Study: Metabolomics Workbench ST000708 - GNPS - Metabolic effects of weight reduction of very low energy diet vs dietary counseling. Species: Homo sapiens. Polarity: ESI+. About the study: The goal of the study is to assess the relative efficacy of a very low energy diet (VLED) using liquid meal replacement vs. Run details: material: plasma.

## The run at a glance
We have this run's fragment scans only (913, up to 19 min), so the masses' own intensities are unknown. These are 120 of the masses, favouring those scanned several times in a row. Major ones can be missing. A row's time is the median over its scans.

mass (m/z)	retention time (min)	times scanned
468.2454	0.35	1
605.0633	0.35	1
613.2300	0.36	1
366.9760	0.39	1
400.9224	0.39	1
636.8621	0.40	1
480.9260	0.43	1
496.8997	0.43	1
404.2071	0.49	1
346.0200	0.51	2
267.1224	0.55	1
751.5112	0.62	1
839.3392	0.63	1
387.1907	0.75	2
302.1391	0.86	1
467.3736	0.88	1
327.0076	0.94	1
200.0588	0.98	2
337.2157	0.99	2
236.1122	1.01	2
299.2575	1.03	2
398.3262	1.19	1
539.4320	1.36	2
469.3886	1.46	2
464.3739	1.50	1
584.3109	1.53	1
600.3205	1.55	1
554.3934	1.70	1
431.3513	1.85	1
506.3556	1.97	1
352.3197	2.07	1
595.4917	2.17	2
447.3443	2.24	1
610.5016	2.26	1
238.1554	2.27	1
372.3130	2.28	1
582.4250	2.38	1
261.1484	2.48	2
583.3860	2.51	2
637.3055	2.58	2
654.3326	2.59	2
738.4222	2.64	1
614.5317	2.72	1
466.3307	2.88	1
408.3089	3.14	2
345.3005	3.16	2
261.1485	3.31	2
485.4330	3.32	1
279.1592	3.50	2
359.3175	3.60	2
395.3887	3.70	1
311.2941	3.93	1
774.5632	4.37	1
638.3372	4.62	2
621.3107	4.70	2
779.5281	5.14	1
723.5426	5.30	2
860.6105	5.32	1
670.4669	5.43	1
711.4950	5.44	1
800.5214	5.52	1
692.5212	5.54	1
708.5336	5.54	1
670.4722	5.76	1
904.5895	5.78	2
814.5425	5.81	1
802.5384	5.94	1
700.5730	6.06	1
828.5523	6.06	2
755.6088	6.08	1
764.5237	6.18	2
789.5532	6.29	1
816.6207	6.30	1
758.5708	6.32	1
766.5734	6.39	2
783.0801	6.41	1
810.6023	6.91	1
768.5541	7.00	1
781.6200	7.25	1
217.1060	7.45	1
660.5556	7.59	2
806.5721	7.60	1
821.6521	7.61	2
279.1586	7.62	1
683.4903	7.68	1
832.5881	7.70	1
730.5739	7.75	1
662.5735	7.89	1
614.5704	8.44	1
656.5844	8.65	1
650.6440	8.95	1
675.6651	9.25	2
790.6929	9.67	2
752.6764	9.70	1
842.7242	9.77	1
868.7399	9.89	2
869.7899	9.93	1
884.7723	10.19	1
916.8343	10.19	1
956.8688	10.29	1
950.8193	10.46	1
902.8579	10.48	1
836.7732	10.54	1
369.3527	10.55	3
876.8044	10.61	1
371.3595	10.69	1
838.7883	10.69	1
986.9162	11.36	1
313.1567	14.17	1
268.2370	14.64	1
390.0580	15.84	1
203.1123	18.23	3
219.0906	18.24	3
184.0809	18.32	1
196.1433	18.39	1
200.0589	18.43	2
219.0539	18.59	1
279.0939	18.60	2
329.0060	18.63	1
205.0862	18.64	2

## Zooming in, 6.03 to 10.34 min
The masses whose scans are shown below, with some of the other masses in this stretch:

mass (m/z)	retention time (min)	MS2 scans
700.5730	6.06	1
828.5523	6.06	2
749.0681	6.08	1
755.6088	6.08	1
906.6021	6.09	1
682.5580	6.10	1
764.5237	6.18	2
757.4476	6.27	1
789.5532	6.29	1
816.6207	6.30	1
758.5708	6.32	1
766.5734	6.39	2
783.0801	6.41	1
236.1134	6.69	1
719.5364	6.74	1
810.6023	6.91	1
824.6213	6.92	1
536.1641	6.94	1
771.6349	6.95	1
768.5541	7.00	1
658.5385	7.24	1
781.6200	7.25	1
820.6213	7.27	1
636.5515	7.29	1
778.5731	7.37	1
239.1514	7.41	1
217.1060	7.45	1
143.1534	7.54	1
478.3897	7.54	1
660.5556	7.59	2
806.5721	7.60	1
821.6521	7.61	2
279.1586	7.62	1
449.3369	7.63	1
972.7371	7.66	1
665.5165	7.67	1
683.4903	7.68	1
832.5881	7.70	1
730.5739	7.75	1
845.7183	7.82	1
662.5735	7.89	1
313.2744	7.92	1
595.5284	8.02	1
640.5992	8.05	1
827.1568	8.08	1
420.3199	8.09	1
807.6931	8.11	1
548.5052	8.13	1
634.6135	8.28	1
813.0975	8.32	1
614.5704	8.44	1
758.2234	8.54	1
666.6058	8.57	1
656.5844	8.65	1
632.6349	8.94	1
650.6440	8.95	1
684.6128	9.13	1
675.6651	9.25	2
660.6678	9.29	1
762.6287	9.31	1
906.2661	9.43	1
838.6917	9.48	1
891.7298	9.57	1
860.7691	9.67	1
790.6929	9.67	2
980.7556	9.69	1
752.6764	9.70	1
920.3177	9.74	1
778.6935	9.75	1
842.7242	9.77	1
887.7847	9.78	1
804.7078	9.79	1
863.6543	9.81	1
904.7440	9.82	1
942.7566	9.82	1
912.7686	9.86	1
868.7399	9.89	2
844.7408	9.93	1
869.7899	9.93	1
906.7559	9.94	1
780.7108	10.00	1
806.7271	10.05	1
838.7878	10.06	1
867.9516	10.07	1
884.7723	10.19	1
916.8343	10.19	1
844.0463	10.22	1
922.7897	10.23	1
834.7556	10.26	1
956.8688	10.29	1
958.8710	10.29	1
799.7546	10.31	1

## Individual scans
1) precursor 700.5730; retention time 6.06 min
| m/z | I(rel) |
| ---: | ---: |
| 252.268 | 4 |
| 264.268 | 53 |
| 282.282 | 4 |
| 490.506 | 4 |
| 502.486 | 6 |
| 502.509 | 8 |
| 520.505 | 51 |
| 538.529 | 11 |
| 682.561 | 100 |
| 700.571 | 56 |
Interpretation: The fragments point to hexosylceramide: HexCer 18:1;O2/16:0, C40H77NO8, [M+H]+. Double-bond positions are not determined.
Peak formulas, by exact mass: 252.268 = C17H34N+; 264.268 = C18H34N+; 502.486 = C30H64NO4+; 520.505 = C34H66NO2+; 682.561 = C40H76NO7+ (H2O lost); 700.571 = C40H78NO8+ precursor

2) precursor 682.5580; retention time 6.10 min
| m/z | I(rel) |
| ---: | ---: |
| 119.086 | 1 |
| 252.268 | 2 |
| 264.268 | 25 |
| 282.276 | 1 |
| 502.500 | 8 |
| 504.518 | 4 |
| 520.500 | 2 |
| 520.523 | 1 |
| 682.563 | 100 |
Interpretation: Elutes with scan 1, and the two masses fit one molecule, C40H77NO8, as [M+H]+ there and [M+H-H2O]+ here. From this scan alone: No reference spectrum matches. Formula candidates: C47H72NO2+ 0.33. Low-mass fragments fit 119.086 C9H11+.

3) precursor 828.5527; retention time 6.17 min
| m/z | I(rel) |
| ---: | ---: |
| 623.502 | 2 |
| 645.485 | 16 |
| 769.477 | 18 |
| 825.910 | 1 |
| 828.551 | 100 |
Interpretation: C46H80NNaO8P+; most likely C46H80NO8P as [M+Na]+. No structure assigned.
Peak formulas, by exact mass: 769.477 = C43H71NaO8P+ (C3H9N lost); 828.551 = C46H80NNaO8P+ precursor

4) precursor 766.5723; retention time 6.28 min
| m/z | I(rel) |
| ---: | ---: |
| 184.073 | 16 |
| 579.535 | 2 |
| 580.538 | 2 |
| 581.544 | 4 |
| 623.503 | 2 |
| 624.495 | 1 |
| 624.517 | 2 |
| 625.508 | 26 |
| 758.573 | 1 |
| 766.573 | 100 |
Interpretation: ether phosphatidylcholine; PC O-36:5; C44H80NO7P; [M+H]+.
Peak formulas, by exact mass: 184.073 = C5H15NO4P+; 579.535 = C37H71O4+; 766.573 = C44H81NO7P+ precursor

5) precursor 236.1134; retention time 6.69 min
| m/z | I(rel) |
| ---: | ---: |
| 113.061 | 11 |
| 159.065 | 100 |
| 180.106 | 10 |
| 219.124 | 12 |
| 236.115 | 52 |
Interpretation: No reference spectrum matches. Formula candidates: C9H18NO6+ 0.46. Low-mass fragments fit 113.061 C6H9O2+.

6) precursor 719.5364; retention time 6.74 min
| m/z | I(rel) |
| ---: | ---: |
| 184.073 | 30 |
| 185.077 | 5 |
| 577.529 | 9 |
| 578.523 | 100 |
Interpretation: Best ion formula, uncertain: C39H77NO8P+. What was isolated is the M+1 isotope of that ion.

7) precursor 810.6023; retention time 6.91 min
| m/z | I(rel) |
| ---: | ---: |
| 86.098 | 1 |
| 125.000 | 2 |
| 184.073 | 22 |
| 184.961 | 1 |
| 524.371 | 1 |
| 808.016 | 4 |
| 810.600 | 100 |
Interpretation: Level 3: PC 38:4 | C46H84NO8P | [M+H]+. Sum composition; the individual chains are not resolved.
Peak formulas, by exact mass: 125.000 = C2H6O4P+; 184.073 = C5H15NO4P+; 524.371 = C26H55NO7P+; 810.600 = C46H85NO8P+ precursor

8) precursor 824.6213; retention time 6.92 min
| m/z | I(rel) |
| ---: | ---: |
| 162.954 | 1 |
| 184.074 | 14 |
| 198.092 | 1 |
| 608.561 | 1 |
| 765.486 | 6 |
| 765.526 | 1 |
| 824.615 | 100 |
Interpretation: Formula only (level 4): ion C47H87NO8P+; adduct uncertain.
Peak formulas, by exact mass: 198.092 = C13H12NO+; 608.561 = C38H74NO4+; 824.615 = C47H87NO8P+ precursor

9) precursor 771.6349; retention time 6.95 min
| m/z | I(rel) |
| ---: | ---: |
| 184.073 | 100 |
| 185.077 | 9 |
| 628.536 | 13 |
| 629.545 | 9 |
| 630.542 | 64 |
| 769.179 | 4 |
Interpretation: Fragments are those of a sphingomyelin. Mass fits SM 39:2;O2, C44H87N2O6P, as [M+H]+.
Peak formulas, by exact mass: 184.073 = C5H15NO4P+

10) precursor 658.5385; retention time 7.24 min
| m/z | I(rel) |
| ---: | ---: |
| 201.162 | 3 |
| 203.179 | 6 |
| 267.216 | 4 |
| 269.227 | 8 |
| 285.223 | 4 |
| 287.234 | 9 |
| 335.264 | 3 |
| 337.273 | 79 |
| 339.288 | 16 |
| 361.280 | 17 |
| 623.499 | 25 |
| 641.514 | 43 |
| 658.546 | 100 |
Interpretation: Level 4: C41H72NO5+.
Peak formulas, by exact mass: 203.179 = C15H23+; 269.227 = C20H29+; 337.273 = C21H37O3+; 339.288 = C21H39O3+; 623.499 = C41H67O4+ (H2O + NH3 lost); 641.514 = C41H69O5+ (NH3 lost); 658.546 = C41H72NO5+ precursor

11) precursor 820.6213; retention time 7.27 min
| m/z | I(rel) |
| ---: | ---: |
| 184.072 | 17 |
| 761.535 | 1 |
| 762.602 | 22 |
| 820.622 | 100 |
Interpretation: ether phosphatidylcholine; PC O-40:6; C48H86NO7P; [M+H]+. Only the total of carbons and double bonds is known.
Peak formulas, by exact mass: 184.072 = C5H15NO4P+; 820.622 = C48H87NO7P+ precursor

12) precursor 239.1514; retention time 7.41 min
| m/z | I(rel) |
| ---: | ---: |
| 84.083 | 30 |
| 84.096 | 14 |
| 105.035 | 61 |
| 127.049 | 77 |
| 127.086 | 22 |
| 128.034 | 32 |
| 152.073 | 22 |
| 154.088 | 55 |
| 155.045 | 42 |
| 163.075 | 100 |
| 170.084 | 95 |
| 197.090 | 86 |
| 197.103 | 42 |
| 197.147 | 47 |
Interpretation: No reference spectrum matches. No formula scored well. Mass differences fit C3H6 to 197.103.

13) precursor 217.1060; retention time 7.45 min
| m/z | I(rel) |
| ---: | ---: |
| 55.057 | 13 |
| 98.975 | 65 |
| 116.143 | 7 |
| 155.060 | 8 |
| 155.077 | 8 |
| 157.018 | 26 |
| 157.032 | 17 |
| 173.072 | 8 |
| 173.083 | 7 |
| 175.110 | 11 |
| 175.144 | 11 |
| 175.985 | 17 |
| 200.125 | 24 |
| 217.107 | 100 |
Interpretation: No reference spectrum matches. No formula scored well.

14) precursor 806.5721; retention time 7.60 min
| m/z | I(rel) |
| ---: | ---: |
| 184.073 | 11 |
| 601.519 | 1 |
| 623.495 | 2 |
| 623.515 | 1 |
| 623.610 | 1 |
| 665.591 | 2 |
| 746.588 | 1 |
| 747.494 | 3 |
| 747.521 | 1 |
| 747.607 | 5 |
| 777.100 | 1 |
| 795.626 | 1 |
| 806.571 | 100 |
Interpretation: C46H81NO8P+; most likely C46H80NO8P as [M+H]+. No structure assigned.
Peak formulas, by exact mass: 184.073 = C5H15NO4P+; 601.519 = C39H69O4+; 623.610 = C44H79O+; 665.591 = C45H77O3+; 747.494 = C43H72O8P+ (C3H9N lost); 806.571 = C46H81NO8P+ precursor

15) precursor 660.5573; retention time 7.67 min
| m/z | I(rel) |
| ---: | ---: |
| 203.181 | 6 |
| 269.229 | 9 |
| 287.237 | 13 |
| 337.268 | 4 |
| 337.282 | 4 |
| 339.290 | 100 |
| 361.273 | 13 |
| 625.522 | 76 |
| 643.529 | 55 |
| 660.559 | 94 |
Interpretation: [M+NH4]+ of DG 18:1_20:4, C41H70O5 (rule-based lipid annotation).
Peak formulas, by exact mass: 203.181 = C15H23+; 287.237 = C20H31O+; 339.290 = C21H39O3+; 361.273 = C23H37O3+; 625.522 = C41H69O4+ (H2O + NH3 lost); 643.529 = C41H71O5+ (NH3 lost); 660.559 = C41H74NO5+ precursor

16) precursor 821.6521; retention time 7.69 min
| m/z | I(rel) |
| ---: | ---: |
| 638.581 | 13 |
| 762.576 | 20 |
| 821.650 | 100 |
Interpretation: C46H91N2NaO6P+; most likely C46H91N2O6P as [M+Na]+. No structure assigned. Likely class: Sphingolipids.
Peak formulas, by exact mass: 762.576 = C43H82NNaO6P+ (C3H9N lost); 821.650 = C46H91N2NaO6P+ precursor

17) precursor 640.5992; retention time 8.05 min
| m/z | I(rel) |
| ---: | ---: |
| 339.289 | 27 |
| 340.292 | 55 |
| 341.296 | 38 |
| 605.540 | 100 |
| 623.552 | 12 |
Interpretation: Ion formula C41H79NNaO2+; adduct and structure open. This ion alone may not settle the call. Some main peaks are unassigned, so the spectrum may be mixed.

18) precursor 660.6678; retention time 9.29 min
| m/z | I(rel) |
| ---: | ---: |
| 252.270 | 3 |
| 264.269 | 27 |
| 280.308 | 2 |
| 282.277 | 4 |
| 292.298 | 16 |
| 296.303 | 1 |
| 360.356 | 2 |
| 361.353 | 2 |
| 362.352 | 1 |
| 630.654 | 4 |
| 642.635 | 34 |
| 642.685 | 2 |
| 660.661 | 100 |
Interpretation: Fragments are those of a ceramide. Mass fits Cer 44:1;O2, C44H87NO3, as [M+H-H2O]+. Sum composition; the individual chains are not resolved.
Peak formulas, by exact mass: 252.270 = C17H34N+; 264.269 = C18H34N+; 292.298 = C20H38N+; 630.654 = C43H84NO+ (CH2O lost); 642.635 = C44H82O2+•; 660.661 = C44H86NO2+ precursor

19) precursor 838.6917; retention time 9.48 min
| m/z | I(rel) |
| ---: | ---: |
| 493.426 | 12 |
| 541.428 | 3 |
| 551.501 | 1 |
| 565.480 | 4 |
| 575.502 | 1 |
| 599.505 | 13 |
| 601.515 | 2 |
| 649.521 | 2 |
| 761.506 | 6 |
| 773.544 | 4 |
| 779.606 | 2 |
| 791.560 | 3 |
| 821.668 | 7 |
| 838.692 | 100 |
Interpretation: Level 3: TG 50:7 | C53H88O6 | [M+NH4]+.
Peak formulas, by exact mass: 493.426 = C31H57O4+; 541.428 = C35H57O4+; 551.501 = C35H67O4+; 565.480 = C35H65O5+; 575.502 = C37H67O4+; 599.505 = C39H67O4+; 601.515 = C39H69O4+; 649.521 = C43H69O4+; 821.668 = C53H89O6+ (NH3 lost); 838.692 = C53H92NO6+ precursor

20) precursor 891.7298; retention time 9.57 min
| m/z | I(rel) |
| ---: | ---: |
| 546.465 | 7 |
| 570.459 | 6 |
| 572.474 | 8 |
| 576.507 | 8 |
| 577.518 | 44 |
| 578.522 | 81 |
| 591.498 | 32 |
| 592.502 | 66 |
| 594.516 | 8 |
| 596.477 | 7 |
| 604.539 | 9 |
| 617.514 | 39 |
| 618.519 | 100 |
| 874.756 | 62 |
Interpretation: Best ion formula, uncertain: C57H96NO6+.

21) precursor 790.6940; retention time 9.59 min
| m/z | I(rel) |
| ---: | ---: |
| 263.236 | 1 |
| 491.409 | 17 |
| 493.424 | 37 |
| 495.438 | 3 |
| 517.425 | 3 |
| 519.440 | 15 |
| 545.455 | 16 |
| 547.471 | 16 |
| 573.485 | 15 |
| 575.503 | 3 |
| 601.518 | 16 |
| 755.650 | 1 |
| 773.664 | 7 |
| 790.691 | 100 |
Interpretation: Level 3: TG 46:3 | C49H88O6 | [M+NH4]+.
Peak formulas, by exact mass: 491.409 = C31H55O4+; 493.424 = C31H57O4+; 495.438 = C31H59O4+; 517.425 = C33H57O4+; 519.440 = C33H59O4+; 545.455 = C35H61O4+; 547.471 = C35H63O4+; 573.485 = C37H65O4+; 575.503 = C37H67O4+; 601.518 = C39H69O4+; 773.664 = C49H89O6+ (NH3 lost); 790.691 = C49H92NO6+ precursor

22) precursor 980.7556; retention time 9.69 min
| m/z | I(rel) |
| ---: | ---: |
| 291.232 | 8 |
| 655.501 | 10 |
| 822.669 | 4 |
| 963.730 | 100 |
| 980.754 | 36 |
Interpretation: Best ion formula, uncertain: C58H103NNaO9+. This ion alone may not settle the call.
Peak formulas, by exact mass: 963.730 = C58H100NaO9+ (NH3 lost); 980.754 = C58H103NNaO9+ precursor

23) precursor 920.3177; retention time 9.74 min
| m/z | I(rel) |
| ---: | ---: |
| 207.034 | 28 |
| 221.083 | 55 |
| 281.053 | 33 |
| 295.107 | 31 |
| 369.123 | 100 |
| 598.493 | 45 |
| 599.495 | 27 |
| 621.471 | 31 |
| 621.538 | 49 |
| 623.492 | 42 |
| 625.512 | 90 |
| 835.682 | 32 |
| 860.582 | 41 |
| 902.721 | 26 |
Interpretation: Likely siloxane background ion. This scan alone may not settle the call.

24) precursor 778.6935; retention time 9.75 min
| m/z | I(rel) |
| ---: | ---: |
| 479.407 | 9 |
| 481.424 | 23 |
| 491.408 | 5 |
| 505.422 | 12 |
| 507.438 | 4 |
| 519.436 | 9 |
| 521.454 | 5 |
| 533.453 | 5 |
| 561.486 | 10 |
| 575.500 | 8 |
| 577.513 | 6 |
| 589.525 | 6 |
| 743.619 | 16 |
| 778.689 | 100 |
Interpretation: Ion formula C48H92NO6+; adduct and structure open.
Peak formulas, by exact mass: 479.407 = C30H55O4+; 481.424 = C30H57O4+; 491.408 = C31H55O4+; 505.422 = C32H57O4+; 507.438 = C32H59O4+; 521.454 = C33H61O4+; 533.453 = C34H61O4+; 561.486 = C36H65O4+; 575.500 = C37H67O4+; 778.689 = C48H92NO6+ precursor

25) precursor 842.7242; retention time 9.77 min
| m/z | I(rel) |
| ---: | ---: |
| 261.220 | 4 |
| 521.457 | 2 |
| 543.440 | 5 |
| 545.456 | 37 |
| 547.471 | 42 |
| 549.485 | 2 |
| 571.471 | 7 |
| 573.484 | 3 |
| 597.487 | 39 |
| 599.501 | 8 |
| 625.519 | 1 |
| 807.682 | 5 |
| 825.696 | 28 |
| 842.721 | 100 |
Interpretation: Lipid: TG 50:5 (C53H92O6, [M+NH4]+).
Peak formulas, by exact mass: 261.220 = C18H29O+; 543.440 = C35H59O4+; 545.456 = C35H61O4+; 547.471 = C35H63O4+; 571.471 = C37H63O4+; 573.484 = C37H65O4+; 597.487 = C39H65O4+; 599.501 = C39H67O4+; 807.682 = C53H91O5+ (H2O + NH3 lost); 825.696 = C53H93O6+ (NH3 lost); 842.721 = C53H96NO6+ precursor

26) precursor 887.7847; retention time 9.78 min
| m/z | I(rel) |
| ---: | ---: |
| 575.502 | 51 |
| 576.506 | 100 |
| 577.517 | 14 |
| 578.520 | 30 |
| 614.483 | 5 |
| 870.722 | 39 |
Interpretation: Best ion formula, uncertain: C56H104NO6+. What was isolated is the M+1 isotope of that ion.

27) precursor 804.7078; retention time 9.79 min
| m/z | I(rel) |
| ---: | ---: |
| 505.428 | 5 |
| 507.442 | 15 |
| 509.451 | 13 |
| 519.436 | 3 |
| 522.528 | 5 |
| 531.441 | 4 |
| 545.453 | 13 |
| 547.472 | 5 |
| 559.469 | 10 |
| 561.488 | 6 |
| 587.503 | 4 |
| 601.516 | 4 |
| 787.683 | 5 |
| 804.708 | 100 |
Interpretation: Ion formula C50H94NO6+; adduct and structure open.
Peak formulas, by exact mass: 505.428 = C32H57O4+; 507.442 = C32H59O4+; 522.528 = C34H68NO2+; 531.441 = C34H59O4+; 545.453 = C35H61O4+; 547.472 = C35H63O4+; 559.469 = C36H63O4+; 561.488 = C36H65O4+; 587.503 = C38H67O4+; 601.516 = C39H69O4+; 787.683 = C50H91O6+ (NH3 lost); 804.708 = C50H94NO6+ precursor

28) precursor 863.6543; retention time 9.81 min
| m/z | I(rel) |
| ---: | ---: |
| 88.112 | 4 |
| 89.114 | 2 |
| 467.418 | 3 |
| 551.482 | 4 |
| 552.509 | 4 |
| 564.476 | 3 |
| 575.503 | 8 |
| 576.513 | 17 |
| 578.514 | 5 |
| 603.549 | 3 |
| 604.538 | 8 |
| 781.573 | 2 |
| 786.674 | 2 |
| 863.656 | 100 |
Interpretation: Elutes with scan 25, and together they fit one molecule, C53H92O6, as [M+NH4]+ there and [M+K]+ here. The ion is then C53H92KO6+.
Peak formulas, by exact mass: 564.476 = C35H64O5+•; 575.503 = C37H67O4+; 576.513 = C37H68O4+•; 781.573 = C47H82KO6+ (C6H10 lost); 786.674 = C50H90O6+•; 863.656 = C53H92KO6+ precursor

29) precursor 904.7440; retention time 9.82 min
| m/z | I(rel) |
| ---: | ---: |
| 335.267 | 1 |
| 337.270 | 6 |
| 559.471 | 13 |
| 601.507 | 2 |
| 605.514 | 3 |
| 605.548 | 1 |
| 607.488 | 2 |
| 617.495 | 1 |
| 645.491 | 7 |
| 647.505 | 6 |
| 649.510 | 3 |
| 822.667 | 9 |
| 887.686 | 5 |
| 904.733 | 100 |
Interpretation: Ion formula C58H98NO6+; adduct and structure open. Likely class: Glycerolipids.
Peak formulas, by exact mass: 559.471 = C36H63O4+; 601.507 = C38H67NO4+•; 605.514 = C38H69O5+; 605.548 = C39H73O4+; 617.495 = C42H65O3+; 645.491 = C43H65O4+; 647.505 = C43H67O4+; 649.510 = C42H67NO4+•; 822.667 = C52H88NO6+ (C6H10 lost); 904.733 = C58H98NO6+ precursor

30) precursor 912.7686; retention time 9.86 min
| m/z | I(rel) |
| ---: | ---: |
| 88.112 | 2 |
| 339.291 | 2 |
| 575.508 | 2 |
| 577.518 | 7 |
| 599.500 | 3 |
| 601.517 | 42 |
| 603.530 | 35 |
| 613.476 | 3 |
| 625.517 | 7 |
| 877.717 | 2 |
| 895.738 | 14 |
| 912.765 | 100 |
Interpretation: Best ion formula, uncertain: C57H102NO7+.
Peak formulas, by exact mass: 577.518 = C37H69O4+; 599.500 = C39H67O4+; 601.517 = C39H69O4+; 603.530 = C39H71O4+; 625.517 = C41H69O4+; 895.738 = C57H99O7+ (NH3 lost); 912.765 = C57H102NO7+ precursor

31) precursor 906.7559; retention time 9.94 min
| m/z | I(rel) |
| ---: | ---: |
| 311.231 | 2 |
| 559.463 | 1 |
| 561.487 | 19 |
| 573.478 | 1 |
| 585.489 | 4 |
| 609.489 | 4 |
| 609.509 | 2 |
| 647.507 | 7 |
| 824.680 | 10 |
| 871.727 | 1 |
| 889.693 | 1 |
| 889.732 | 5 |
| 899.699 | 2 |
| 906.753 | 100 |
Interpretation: Ion formula C58H100NO6+; adduct and structure open.
Peak formulas, by exact mass: 561.487 = C36H65O4+; 585.489 = C38H65O4+; 609.489 = C40H65O4+; 609.509 = C37H69O6+; 647.507 = C43H67O4+; 824.680 = C52H90NO6+ (C6H10 lost); 889.732 = C58H97O6+ (NH3 lost); 906.753 = C58H100NO6+ precursor

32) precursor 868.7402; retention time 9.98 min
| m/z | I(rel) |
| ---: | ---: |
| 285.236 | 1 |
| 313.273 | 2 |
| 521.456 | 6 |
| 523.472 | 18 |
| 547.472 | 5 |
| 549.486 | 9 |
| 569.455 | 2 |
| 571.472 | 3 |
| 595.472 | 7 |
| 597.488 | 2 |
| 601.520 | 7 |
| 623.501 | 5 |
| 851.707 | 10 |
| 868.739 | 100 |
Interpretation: [M+NH4]+ of TG 52:6, C55H94O6 (rule-based lipid annotation).
Peak formulas, by exact mass: 313.273 = C19H37O3+; 521.456 = C33H61O4+; 523.472 = C33H63O4+; 547.472 = C35H63O4+; 549.486 = C35H65O4+; 569.455 = C37H61O4+; 571.472 = C37H63O4+; 595.472 = C39H63O4+; 597.488 = C39H65O4+; 601.520 = C39H69O4+; 623.501 = C41H67O4+; 851.707 = C55H95O6+ (NH3 lost); 868.739 = C55H98NO6+ precursor

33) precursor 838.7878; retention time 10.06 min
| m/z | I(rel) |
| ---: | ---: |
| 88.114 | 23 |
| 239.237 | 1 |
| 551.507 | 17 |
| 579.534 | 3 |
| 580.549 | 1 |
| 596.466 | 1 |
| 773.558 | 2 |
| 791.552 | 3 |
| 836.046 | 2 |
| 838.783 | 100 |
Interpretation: Ion formula C52H104NO6+; adduct and structure open. This scan alone may not settle the call.

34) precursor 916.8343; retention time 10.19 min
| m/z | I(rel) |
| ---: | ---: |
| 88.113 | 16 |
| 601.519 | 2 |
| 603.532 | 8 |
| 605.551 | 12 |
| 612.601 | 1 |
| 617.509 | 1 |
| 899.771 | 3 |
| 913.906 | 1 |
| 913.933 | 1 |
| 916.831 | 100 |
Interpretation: Ion formula C58H110NO6+; adduct and structure open.
Peak formulas, by exact mass: 601.519 = C39H69O4+; 603.532 = C39H71O4+; 605.551 = C39H73O4+; 916.831 = C58H110NO6+ precursor

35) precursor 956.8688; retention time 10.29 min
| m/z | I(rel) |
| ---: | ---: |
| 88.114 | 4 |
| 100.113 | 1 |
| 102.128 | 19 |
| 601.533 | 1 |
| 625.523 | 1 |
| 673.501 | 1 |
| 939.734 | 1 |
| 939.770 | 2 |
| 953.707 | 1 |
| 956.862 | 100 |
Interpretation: Best ion formula, uncertain: C61H114NO6+. This scan alone may not settle the call.

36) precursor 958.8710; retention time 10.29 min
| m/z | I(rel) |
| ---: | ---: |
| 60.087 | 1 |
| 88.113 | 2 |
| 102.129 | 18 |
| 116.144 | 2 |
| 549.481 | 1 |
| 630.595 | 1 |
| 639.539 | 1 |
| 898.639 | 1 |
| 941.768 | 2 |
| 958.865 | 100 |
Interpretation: Best ion formula, uncertain: C61H114NO6+. What was isolated is the M+2 isotope of that ion.

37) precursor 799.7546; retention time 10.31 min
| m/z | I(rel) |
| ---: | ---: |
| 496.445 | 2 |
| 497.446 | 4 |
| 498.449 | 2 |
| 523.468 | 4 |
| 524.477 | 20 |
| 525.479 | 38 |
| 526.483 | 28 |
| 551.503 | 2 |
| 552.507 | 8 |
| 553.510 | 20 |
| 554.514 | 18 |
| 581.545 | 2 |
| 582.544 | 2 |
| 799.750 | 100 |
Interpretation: Best ion formula, uncertain: C48H99N2O6+. This ion alone may not settle the call.
Peak formulas, by exact mass: 498.449 = C30H60NO4+; 526.483 = C32H64NO4+; 554.514 = C34H68NO4+; 582.544 = C36H72NO4+; 799.750 = C48H99N2O6+ precursor

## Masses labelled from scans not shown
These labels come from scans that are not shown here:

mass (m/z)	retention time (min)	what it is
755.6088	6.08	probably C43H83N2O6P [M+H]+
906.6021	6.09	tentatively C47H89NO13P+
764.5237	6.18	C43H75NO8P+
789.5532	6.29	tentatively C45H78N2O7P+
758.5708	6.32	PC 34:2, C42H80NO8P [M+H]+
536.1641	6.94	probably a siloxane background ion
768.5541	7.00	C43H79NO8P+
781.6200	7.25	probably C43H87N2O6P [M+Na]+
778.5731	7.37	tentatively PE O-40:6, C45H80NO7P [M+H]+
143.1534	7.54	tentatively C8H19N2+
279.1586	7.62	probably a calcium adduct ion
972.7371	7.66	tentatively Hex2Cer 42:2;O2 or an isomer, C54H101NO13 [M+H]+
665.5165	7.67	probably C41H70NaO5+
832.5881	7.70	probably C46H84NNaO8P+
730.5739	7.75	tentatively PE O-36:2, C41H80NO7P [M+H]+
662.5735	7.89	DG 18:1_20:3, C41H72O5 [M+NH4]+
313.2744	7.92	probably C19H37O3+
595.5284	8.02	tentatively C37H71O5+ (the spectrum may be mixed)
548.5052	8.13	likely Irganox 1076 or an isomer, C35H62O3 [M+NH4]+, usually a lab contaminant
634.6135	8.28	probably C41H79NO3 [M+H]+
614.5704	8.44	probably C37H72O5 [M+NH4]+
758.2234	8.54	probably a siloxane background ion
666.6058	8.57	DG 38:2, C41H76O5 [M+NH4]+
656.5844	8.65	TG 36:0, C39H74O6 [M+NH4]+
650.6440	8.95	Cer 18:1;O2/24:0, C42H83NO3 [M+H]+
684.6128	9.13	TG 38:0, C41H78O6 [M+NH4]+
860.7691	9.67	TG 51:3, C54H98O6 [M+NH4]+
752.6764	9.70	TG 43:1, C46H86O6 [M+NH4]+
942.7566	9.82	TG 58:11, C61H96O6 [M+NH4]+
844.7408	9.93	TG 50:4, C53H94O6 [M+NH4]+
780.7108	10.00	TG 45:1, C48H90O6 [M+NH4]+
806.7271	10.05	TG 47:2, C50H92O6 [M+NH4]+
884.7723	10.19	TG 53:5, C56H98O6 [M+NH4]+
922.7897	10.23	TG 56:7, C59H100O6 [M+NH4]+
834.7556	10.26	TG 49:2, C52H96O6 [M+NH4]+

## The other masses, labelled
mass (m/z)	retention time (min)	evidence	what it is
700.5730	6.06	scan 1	HexCer 18:1;O2/16:0, C40H77NO8 [M+H]+
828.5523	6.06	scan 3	probably C46H80NO8P [M+Na]+
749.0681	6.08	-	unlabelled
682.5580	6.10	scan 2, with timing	probably [M+H-H2O]+ of the molecule that gives 700.5730 (HexCer 18:1;O2/16:0)
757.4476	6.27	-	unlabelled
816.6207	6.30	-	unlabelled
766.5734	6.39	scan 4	PC O-36:5, C44H80NO7P [M+H]+
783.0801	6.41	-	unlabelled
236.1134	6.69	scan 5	unlabelled
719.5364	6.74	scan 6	perhaps an isotope peak of C39H77NO8P+
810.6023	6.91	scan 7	PC 38:4, C46H84NO8P [M+H]+
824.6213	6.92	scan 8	C47H87NO8P+
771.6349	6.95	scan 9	SM 39:2;O2, C44H87N2O6P [M+H]+
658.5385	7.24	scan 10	C41H72NO5+
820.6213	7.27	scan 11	PC O-40:6, C48H86NO7P [M+H]+
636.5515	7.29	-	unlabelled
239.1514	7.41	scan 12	unlabelled
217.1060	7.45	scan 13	unlabelled
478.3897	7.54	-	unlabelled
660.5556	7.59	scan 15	DG 18:1_20:4, C41H70O5 [M+NH4]+
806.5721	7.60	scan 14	probably C46H80NO8P [M+H]+
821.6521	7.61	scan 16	probably C46H91N2O6P [M+Na]+
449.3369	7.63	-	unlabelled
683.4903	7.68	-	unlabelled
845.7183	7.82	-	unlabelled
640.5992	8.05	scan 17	probably C41H79NNaO2+ (the spectrum may be mixed)
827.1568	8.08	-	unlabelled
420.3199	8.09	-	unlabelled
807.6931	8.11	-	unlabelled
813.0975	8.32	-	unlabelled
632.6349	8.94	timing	probably [M+H-H2O]+ of the molecule that gives 650.6440 (Cer 18:1;O2/24:0)
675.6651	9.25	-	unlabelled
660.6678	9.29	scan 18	Cer 44:1;O2, C44H87NO3 [M+H-H2O]+
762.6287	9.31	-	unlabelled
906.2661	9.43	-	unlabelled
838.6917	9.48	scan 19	TG 50:7, C53H88O6 [M+NH4]+
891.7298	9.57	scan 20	perhaps an isotope peak of C57H96NO6+
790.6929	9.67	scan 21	TG 46:3, C49H88O6 [M+NH4]+
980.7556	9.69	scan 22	tentatively C58H103NNaO9+
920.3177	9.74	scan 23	probably a siloxane background ion
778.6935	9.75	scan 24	C48H92NO6+
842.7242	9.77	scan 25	TG 50:5, C53H92O6 [M+NH4]+
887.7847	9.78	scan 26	perhaps an isotope peak of C56H104NO6+
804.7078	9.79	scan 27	C50H94NO6+
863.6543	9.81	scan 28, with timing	probably [M+K]+ of the molecule that gives 842.7242 (TG 50:5)
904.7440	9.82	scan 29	C58H98NO6+
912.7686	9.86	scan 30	tentatively C57H102NO7+
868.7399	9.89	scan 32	TG 52:6, C55H94O6 [M+NH4]+
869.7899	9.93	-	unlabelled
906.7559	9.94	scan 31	C58H100NO6+
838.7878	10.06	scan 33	probably C52H104NO6+
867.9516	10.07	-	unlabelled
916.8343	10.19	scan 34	C58H110NO6+
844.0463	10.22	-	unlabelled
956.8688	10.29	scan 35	tentatively C61H114NO6+
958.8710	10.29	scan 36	perhaps an isotope peak of C61H114NO6+
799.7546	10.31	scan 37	tentatively C48H99N2O6+

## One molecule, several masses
- At 6.06 min, 2 masses probably come from one molecule, HexCer 18:1;O2/16:0 (C40H77NO8): 700.5730 [M+H]+ and 682.5580 [M+H-H2O]+.
- At 8.95 min, 2 masses probably come from one molecule, Cer 18:1;O2/24:0 (C42H83NO3): 650.6440 [M+H]+ and 632.6349 [M+H-H2O]+.
- At 9.77 min, 2 masses probably come from one molecule, TG 50:5 (C53H92O6): 842.7242 [M+NH4]+ and 863.6543 [M+K]+.